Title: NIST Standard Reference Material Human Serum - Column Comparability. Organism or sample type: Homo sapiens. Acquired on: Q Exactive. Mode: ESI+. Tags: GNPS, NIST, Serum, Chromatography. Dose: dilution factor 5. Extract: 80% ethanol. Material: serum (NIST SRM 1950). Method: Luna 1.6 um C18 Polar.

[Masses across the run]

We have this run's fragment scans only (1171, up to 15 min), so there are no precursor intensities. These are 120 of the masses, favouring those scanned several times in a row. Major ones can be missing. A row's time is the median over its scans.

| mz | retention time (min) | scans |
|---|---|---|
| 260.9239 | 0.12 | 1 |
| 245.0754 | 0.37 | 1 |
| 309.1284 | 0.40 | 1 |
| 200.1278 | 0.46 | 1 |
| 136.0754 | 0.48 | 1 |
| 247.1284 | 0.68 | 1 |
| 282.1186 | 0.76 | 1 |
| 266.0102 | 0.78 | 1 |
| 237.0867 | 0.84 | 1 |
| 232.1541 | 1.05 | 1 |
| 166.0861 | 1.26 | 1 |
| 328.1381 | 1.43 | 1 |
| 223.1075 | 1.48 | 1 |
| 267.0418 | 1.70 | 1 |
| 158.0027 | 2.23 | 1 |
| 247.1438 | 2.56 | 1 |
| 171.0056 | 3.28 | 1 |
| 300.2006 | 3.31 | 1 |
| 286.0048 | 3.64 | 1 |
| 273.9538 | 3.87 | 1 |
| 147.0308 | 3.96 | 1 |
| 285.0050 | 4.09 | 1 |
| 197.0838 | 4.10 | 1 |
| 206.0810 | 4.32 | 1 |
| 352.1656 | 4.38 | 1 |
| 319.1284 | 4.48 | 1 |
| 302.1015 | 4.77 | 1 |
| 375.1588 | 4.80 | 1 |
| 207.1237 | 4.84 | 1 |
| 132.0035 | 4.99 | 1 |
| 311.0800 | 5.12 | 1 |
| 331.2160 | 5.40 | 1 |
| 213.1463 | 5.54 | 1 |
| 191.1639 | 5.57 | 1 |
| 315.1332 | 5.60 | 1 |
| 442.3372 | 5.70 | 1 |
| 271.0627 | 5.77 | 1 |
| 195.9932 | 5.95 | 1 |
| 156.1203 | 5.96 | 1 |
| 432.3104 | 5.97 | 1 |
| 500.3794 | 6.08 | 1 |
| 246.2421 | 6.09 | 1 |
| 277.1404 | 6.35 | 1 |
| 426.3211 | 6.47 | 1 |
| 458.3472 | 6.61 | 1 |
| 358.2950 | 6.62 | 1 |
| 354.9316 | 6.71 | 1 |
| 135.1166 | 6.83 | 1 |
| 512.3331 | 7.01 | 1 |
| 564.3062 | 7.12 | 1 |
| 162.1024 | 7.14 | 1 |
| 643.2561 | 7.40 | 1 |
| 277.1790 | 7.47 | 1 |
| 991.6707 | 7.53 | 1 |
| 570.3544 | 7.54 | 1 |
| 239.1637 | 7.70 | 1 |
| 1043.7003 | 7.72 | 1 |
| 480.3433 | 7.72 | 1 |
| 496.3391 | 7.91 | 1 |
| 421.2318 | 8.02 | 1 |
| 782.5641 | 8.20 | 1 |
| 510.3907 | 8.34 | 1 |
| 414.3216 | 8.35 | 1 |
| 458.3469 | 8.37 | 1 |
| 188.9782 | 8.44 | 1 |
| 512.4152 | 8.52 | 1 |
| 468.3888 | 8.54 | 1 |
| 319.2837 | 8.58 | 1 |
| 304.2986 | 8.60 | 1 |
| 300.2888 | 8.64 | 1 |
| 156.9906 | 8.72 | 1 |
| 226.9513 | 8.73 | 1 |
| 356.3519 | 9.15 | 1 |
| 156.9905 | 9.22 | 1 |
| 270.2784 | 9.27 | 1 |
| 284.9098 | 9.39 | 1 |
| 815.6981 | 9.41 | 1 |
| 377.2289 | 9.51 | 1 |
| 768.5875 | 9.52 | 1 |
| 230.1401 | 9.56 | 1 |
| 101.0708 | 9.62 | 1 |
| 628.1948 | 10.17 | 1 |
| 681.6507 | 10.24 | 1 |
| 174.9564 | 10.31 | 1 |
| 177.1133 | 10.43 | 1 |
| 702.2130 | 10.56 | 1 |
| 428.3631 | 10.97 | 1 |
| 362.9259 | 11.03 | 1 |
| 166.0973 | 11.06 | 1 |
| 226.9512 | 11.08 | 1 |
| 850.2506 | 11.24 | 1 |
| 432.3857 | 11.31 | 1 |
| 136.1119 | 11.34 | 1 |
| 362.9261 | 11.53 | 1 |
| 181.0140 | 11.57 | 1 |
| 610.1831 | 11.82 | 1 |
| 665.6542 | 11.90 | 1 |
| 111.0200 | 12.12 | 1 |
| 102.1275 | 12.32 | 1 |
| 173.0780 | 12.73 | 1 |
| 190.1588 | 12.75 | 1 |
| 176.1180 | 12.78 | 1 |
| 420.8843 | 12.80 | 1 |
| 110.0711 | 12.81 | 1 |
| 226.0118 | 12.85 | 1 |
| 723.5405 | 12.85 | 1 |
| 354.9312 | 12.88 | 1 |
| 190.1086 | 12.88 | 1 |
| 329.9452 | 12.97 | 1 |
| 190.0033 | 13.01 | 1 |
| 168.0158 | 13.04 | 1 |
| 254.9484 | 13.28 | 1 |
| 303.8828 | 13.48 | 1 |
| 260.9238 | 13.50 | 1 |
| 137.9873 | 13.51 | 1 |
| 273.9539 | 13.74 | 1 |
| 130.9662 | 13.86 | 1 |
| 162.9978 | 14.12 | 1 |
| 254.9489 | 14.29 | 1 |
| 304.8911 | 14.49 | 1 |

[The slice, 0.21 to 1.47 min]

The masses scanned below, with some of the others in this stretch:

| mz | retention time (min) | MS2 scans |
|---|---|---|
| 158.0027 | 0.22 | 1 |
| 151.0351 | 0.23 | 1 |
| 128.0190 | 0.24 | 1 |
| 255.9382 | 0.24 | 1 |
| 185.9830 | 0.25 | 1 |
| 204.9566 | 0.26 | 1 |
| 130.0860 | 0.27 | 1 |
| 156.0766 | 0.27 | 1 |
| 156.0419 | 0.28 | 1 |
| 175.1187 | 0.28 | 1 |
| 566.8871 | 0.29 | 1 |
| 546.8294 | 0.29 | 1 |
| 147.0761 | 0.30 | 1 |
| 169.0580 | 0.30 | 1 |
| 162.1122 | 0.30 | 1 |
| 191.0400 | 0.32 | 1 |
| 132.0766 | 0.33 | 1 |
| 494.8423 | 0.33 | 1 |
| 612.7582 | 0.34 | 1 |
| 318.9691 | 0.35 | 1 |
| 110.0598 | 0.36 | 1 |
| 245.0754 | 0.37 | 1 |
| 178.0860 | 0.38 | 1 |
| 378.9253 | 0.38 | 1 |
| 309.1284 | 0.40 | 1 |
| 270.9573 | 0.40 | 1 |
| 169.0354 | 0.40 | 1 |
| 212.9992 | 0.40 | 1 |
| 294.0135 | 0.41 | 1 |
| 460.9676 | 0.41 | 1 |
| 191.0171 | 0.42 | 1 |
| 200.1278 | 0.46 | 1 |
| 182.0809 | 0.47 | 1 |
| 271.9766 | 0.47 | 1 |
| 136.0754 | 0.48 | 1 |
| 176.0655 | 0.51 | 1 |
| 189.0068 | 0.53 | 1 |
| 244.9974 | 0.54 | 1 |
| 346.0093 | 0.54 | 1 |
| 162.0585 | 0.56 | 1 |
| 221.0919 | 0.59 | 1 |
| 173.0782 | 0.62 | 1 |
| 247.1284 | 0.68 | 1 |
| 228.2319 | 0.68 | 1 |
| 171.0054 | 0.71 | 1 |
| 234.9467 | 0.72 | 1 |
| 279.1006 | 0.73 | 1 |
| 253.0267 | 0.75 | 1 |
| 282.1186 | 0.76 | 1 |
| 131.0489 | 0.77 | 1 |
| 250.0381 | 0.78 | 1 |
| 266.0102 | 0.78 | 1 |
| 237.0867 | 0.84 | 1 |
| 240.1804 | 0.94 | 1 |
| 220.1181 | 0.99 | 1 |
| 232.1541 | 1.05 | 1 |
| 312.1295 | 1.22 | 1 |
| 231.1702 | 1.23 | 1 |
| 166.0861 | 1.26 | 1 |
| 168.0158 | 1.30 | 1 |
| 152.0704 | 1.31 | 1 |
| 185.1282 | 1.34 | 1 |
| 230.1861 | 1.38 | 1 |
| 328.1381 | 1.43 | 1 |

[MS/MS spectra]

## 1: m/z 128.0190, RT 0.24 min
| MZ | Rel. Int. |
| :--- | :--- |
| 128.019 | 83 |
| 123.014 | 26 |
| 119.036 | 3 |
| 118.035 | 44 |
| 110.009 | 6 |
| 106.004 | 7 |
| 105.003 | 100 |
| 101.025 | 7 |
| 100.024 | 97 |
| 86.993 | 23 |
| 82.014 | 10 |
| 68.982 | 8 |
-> Likely magnesium adduct ion: MgC3H6NO3+.

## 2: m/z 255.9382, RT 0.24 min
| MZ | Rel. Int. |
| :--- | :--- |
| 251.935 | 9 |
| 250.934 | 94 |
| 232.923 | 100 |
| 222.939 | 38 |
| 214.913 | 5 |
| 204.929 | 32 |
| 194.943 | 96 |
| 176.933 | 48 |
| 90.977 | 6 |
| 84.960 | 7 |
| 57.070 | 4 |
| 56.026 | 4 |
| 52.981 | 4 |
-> Reads as inorganic or metal-containing ion.

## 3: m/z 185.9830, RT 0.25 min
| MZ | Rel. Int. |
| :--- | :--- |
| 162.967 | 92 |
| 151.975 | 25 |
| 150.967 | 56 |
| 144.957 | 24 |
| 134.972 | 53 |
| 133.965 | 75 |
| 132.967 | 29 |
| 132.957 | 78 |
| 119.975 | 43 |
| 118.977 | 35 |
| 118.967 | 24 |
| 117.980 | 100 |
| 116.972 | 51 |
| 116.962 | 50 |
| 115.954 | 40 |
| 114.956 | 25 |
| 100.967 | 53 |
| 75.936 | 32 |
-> Reads as inorganic or metal-containing ion.

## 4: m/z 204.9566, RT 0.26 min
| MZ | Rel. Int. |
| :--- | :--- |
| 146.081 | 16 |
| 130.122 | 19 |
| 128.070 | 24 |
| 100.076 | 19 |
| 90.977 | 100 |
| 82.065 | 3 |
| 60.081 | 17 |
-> Reads as inorganic or metal-containing ion. This scan alone may not settle the call.

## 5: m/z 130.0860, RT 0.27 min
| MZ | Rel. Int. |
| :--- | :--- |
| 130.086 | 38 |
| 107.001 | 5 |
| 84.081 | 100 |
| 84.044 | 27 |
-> [M+H]+ of C6H11NO2; best candidate, uncertain: Pipecolic acid, O=C(O)C1CCCCN1. Class: Carboxylic acids and derivatives.
Peaks:
m/z 84.044 C4H6NO+ (loss of C2H6O)
m/z 84.081 C5H10N+ (loss of CH2O2)
m/z 130.086 C6H12NO2+ (precursor)
Structure candidates for C6H11NO2 [M+H]+, most likely first:
0.69 Pipecolic acid, O=C(O)C1CCCCN1
0.31 something else

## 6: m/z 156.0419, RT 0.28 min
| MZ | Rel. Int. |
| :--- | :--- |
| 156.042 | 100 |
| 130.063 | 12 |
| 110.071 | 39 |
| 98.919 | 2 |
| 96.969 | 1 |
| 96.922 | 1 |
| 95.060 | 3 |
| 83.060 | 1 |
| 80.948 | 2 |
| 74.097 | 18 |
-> Reads as inorganic or metal-containing ion. This scan alone may not settle the call.

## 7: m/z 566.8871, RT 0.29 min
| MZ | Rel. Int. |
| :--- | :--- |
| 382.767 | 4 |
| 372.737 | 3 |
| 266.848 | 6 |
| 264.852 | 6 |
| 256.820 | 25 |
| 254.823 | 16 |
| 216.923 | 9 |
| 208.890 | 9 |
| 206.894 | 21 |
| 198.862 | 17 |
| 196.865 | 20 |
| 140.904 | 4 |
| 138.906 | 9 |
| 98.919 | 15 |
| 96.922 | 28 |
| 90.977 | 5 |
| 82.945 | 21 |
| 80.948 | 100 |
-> Reads as salt cluster ion.

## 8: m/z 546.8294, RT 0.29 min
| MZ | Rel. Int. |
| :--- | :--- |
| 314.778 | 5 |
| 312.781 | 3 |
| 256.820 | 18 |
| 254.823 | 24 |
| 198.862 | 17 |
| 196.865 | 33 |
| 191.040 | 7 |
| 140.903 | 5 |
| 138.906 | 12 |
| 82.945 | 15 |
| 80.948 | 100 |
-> Reads as inorganic or metal-containing ion.

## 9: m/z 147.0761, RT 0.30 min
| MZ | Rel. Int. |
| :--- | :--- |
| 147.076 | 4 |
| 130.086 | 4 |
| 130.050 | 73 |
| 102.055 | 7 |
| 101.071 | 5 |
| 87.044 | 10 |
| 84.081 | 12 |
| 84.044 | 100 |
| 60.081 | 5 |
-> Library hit: Glutamine; C5H10N2O3; [M+H]+; C(CC(N)C(=O)O)C(=N)O. No standard was run, so an isomer is possible. Belongs to Organic acids and derivatives / Carboxylic acids and derivatives.
Peaks:
m/z 84.044 C4H6NO+ (loss of CH5NO2)
m/z 101.071 C4H9N2O+ (loss of CH2O2)
m/z 102.055 C4H8NO2+ (loss of CH3NO)
m/z 130.050 C5H8NO3+ (loss of NH3)
m/z 147.076 C5H11N2O3+ (precursor)

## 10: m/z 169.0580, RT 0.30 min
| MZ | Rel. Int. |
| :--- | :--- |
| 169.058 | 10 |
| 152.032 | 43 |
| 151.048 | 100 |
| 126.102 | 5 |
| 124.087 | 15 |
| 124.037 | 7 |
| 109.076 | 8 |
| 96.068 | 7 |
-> Comes out with scan 9, and the two masses fit one molecule, C5H10N2O3, as [M+H]+ there and [M+Na]+ here. [M+Na]+ of C5H10N2O3, probably Glutamine, NC(=O)CCC(N)C(=O)O. Class: Carboxylic acids and derivatives.
Peaks:
m/z 124.037 C4H7NNaO2+ (loss of CH3NO)
m/z 151.048 C5H8N2NaO2+ (loss of H2O)
m/z 152.032 C5H7NNaO3+ (loss of NH3)
m/z 169.058 C5H10N2NaO3+ (precursor)
Structure candidates for C5H10N2O3 [M+Na]+, most likely first:
0.82 Glutamine, NC(=O)CCC(N)C(=O)O
0.18 something else

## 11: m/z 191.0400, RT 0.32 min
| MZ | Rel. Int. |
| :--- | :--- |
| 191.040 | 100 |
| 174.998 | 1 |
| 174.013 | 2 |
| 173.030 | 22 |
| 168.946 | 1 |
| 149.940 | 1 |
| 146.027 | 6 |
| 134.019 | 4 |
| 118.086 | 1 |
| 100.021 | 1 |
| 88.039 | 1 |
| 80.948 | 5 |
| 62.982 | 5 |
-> Appears at about the same time as scan 9, and the two masses fit one molecule, C5H10N2O3, as [M+H]+ there and [M+2Na-H]+ here. From this scan alone: Neutral losses: NH3 to 174.013, H2O to 173.030.

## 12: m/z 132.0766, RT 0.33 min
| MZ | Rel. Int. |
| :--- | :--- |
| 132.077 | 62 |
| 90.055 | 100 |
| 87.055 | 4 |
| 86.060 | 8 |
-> [M+H]+ of C4H9N3O2, probably Creatine, CN(CC(=O)O)C(=N)N. Class: Carboxylic acids and derivatives.
Peaks:
m/z 87.055 C3H7N2O+ (loss of CH3NO)
m/z 90.055 C3H8NO2+ (loss of CH2N2)
m/z 132.077 C4H10N3O2+ (precursor)
Structure candidates for C4H9N3O2 [M+H]+, most likely first:
0.89 Creatine, CN(CC(=O)O)C(=N)N
0.11 something else

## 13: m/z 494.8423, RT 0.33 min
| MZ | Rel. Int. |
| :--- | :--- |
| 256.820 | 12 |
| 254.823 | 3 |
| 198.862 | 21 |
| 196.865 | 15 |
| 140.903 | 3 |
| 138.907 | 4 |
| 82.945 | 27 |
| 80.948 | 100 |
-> Reads as inorganic or metal-containing ion.

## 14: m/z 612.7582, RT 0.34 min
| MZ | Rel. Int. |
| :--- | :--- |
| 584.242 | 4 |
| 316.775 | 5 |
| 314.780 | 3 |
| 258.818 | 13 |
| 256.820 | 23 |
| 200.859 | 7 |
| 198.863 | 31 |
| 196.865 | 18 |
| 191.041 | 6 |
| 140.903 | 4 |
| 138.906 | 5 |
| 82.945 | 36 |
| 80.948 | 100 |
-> Reads as inorganic or metal-containing ion.

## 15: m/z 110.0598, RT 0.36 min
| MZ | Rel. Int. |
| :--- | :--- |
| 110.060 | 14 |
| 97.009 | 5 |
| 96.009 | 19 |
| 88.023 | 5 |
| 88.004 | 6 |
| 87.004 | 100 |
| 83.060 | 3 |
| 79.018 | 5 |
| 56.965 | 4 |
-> Ion formula probably C6H8NO+. This spectrum alone may not be enough to confirm it. Much of the strong signal is not assigned to this ion.

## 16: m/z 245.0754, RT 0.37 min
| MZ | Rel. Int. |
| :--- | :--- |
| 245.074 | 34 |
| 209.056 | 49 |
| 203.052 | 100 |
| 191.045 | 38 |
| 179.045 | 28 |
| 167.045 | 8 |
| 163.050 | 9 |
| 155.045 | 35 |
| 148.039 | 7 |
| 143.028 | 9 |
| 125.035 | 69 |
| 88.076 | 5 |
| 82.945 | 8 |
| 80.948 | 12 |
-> Not annotated.

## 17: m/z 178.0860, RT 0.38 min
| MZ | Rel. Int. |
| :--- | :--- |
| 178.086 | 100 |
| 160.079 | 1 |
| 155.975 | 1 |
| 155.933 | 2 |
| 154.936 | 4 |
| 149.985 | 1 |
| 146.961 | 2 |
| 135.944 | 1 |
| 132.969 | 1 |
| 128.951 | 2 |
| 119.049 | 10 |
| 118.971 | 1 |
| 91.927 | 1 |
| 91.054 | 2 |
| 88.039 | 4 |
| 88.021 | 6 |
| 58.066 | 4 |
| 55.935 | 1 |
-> Ion formula C10H12NO2+; adduct and structure open.

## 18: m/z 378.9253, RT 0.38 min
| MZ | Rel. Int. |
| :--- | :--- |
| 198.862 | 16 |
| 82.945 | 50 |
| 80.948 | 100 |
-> Reads as inorganic or metal-containing ion.

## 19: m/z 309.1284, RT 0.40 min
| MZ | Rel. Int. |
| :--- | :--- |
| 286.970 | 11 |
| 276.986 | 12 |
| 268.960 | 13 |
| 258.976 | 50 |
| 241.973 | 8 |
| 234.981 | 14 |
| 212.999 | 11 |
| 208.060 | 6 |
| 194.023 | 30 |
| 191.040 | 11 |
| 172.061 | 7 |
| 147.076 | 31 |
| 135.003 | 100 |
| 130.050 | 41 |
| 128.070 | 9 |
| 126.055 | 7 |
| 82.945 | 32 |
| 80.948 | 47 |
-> Ion formula C11H21N2O8+; adduct and structure open. This scan alone may not settle the call. Much of the strong signal is not assigned to this ion.

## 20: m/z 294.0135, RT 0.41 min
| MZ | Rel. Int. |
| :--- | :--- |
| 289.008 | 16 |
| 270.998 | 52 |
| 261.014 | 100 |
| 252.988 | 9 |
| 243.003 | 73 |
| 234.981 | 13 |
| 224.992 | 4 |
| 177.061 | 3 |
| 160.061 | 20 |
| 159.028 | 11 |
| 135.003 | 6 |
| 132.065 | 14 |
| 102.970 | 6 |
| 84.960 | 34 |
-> Unknown.

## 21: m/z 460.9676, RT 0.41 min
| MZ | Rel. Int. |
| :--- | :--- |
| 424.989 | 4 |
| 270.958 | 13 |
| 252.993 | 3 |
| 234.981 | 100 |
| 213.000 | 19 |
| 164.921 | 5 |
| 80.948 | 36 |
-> Reads as inorganic or metal-containing ion.

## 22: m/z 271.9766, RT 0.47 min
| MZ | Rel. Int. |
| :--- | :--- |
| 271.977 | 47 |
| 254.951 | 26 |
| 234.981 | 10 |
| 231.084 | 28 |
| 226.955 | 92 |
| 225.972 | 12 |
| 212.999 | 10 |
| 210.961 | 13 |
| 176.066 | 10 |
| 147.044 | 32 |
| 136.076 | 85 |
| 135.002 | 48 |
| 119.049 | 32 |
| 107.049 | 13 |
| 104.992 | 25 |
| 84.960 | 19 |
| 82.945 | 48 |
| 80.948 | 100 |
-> Neutral losses: NH3 to 254.951, CH3NO to 226.955, CH2O2 to 225.972.

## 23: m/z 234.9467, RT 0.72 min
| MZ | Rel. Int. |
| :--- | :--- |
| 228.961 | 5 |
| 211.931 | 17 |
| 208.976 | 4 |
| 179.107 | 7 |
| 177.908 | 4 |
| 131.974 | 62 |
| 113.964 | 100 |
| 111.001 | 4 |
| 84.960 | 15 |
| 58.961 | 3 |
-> Reads as inorganic or metal-containing ion.

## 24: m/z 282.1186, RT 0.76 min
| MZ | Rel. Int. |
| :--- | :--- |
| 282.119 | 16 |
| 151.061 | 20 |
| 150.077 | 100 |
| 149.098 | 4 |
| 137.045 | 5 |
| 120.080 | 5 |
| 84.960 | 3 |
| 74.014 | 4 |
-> Ion formula probably C11H16N5O4+. Class: Purine nucleosides.
Peaks:
m/z 120.080 C8H10N+ (loss of C3H6N4O4)
m/z 137.045 C5H5N4O+ (loss of C6H11NO3)
m/z 150.077 C6H8N5+ (loss of C5H8O4)
m/z 151.061 C6H7N4O+ (loss of C5H9NO3)
m/z 282.119 C11H16N5O4+ (precursor)

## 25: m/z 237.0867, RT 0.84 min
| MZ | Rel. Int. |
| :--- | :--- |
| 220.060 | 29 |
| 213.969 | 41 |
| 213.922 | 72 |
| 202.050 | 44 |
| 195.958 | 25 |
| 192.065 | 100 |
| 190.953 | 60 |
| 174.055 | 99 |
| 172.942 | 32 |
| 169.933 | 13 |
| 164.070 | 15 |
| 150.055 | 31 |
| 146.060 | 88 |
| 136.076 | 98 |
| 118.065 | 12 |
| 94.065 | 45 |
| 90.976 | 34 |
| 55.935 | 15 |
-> [M+H]+ of C11H12N2O4, probably Formylkynurenine, NC(CC(=O)c1ccccc1NC=O)C(=O)O. Class: Organooxygen compounds.
Peaks:
m/z 94.065 C6H8N+ (loss of C5H5NO4)
m/z 118.065 C8H8N+ (loss of C3H5NO4)
m/z 136.076 C8H10NO+ (loss of C3H3NO3)
m/z 146.060 C9H8NO+ (loss of C2H5NO3)
m/z 150.055 C8H8NO2+ (piece *C(=O)c1ccccc1NC=O)
m/z 164.070 C9H10NO2+ (piece *CC(=O)c1ccccc1NC=O)
m/z 174.055 C10H8NO2+ (loss of CH5NO2)
m/z 192.065 C10H10NO3+ (loss of CH3NO)
m/z 202.050 C11H8NO3+ (loss of H2O + NH3)
m/z 220.060 C11H10NO4+ (loss of NH3)
Structure candidates for C11H12N2O4 [M+H]+, most likely first:
0.89 Formylkynurenine, NC(CC(=O)c1ccccc1NC=O)C(=O)O
0.11 something else

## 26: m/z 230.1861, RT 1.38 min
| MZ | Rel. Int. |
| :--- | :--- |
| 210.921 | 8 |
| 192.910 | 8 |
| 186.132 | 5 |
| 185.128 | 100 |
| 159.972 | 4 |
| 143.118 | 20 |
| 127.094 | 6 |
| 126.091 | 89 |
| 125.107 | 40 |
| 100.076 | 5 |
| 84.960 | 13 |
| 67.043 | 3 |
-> Ion formula C11H24N3O2+; adduct and structure open. Class: Carboxylic acids and derivatives.
Peaks:
m/z 100.076 C5H10NO+ (loss of C6H14N2O)
m/z 125.107 C7H13N2+ (loss of C4H11NO2)
m/z 126.091 C7H12NO+ (loss of C4H12N2O)
m/z 143.118 C7H15N2O+ (loss of C4H9NO)
m/z 185.128 C9H17N2O2+ (loss of C2H7N)

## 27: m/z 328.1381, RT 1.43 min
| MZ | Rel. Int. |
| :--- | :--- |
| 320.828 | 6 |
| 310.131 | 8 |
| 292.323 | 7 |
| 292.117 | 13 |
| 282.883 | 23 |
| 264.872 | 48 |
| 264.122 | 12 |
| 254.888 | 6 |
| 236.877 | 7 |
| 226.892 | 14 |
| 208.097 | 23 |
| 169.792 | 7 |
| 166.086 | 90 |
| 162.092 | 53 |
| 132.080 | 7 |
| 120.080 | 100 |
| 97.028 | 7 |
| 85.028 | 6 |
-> C15H22NO7+; most likely C15H21NO7 as [M+H]+. No structure assigned. Class: Carboxylic acids and derivatives.
Peaks:
m/z 85.028 C4H5O2+
m/z 97.028 C5H5O2+
m/z 120.080 C8H10N+
m/z 132.080 C9H10N+ (loss of C6H12O7)
m/z 162.092 C10H12NO+ (loss of C5H10O6)
m/z 166.086 C9H12NO2+ (loss of C6H10O5)
m/z 208.097 C11H14NO3+ (loss of C4H8O4)
m/z 264.122 C14H18NO4+ (loss of CH2O2 + H2O)
m/z 292.117 C15H18NO5+ (loss of 2 H2O)
Structure candidates for C15H21NO7 [M+H]+, most likely first:
0.20 O=C(O)C(Cc1ccccc1)NC1OC(CO)C(O)C(O)C1O (in silico)
0.80 something else

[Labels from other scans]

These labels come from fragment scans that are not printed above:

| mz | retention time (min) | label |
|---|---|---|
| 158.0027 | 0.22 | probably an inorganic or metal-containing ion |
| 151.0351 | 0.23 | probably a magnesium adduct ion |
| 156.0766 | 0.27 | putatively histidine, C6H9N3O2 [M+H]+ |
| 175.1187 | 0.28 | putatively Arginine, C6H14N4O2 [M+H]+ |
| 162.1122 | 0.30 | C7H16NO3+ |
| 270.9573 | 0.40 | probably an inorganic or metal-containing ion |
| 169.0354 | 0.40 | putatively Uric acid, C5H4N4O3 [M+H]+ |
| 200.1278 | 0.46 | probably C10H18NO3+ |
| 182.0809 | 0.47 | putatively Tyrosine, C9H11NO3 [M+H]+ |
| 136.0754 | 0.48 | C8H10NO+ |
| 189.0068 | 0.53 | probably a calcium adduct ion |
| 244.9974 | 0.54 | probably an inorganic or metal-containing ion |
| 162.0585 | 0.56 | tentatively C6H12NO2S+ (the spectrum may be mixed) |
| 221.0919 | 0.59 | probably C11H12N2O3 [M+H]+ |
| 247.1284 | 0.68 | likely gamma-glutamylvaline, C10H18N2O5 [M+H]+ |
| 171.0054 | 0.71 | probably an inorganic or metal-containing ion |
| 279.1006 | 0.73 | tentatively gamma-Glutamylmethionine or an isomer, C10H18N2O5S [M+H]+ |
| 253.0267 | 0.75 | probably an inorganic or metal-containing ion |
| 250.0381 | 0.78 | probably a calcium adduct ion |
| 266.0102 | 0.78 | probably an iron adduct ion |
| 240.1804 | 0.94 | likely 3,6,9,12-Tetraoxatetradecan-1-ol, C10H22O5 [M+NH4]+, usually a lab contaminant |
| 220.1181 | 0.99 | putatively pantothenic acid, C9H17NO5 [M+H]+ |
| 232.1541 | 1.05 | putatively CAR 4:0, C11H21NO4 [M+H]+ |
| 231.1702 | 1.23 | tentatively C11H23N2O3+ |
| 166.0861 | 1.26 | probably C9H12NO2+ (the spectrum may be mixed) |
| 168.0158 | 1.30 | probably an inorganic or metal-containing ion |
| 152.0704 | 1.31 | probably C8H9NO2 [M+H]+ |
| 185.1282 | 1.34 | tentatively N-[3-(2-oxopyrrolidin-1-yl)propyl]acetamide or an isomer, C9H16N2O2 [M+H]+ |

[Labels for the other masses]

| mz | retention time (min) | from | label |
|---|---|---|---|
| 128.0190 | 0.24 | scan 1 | probably a magnesium adduct ion |
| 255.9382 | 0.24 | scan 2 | probably an inorganic or metal-containing ion |
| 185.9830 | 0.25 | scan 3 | probably an inorganic or metal-containing ion |
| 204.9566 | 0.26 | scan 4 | probably an inorganic or metal-containing ion |
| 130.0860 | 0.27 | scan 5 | tentatively Pipecolic acid, C6H11NO2 [M+H]+ |
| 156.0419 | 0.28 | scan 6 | probably an inorganic or metal-containing ion |
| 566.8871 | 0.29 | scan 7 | probably a salt cluster ion |
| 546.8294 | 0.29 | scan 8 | probably an inorganic or metal-containing ion |
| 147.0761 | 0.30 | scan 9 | putatively Glutamine, C5H10N2O3 [M+H]+ |
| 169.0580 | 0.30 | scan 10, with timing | probably [M+Na]+ of the molecule that gives 147.0761 (putatively Glutamine) |
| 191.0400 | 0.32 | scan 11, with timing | probably [M+2Na-H]+ of the molecule that gives 147.0761 (putatively Glutamine) |
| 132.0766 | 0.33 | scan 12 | likely Creatine, C4H9N3O2 [M+H]+ |
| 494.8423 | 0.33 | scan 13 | probably an inorganic or metal-containing ion |
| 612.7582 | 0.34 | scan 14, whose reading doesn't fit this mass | no label |
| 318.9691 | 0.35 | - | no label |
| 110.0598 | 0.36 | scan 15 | tentatively C6H8NO+ (the spectrum may be mixed) |
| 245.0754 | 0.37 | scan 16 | no label |
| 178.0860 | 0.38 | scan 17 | probably C10H12NO2+ |
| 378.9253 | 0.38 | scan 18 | probably an inorganic or metal-containing ion |
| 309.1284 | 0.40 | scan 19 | probably C11H21N2O8+ (the spectrum may be mixed) |
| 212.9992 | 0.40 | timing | probably [M+2Na-H]+ of the molecule that gives 169.0354 (putatively Uric acid) |
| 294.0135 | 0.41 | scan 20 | no label |
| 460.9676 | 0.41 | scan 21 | probably an inorganic or metal-containing ion |
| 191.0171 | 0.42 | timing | probably [M+Na]+ of the molecule that gives 169.0354 (putatively Uric acid) |
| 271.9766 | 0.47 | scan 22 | no label |
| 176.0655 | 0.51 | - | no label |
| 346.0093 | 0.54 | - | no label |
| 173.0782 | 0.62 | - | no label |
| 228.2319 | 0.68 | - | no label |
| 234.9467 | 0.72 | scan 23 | probably an inorganic or metal-containing ion |
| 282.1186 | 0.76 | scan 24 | tentatively C11H16N5O4+ |
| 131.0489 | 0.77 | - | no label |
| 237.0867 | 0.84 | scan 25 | likely Formylkynurenine, C11H12N2O4 [M+H]+ |
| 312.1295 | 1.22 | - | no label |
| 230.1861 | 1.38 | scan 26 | C11H24N3O2+ |
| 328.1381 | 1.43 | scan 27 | probably C15H21NO7 [M+H]+ |

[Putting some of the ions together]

- At 0.30 min, 3 masses probably come from one molecule, putatively Glutamine (C5H10N2O3): 147.0761 [M+H]+, 169.0580 [M+Na]+ and 191.0400 [M+2Na-H]+.
- At 0.40 min, 3 masses probably come from one molecule, putatively Uric acid (C5H4N4O3): 169.0354 [M+H]+, 191.0171 [M+Na]+ and 212.9992 [M+2Na-H]+.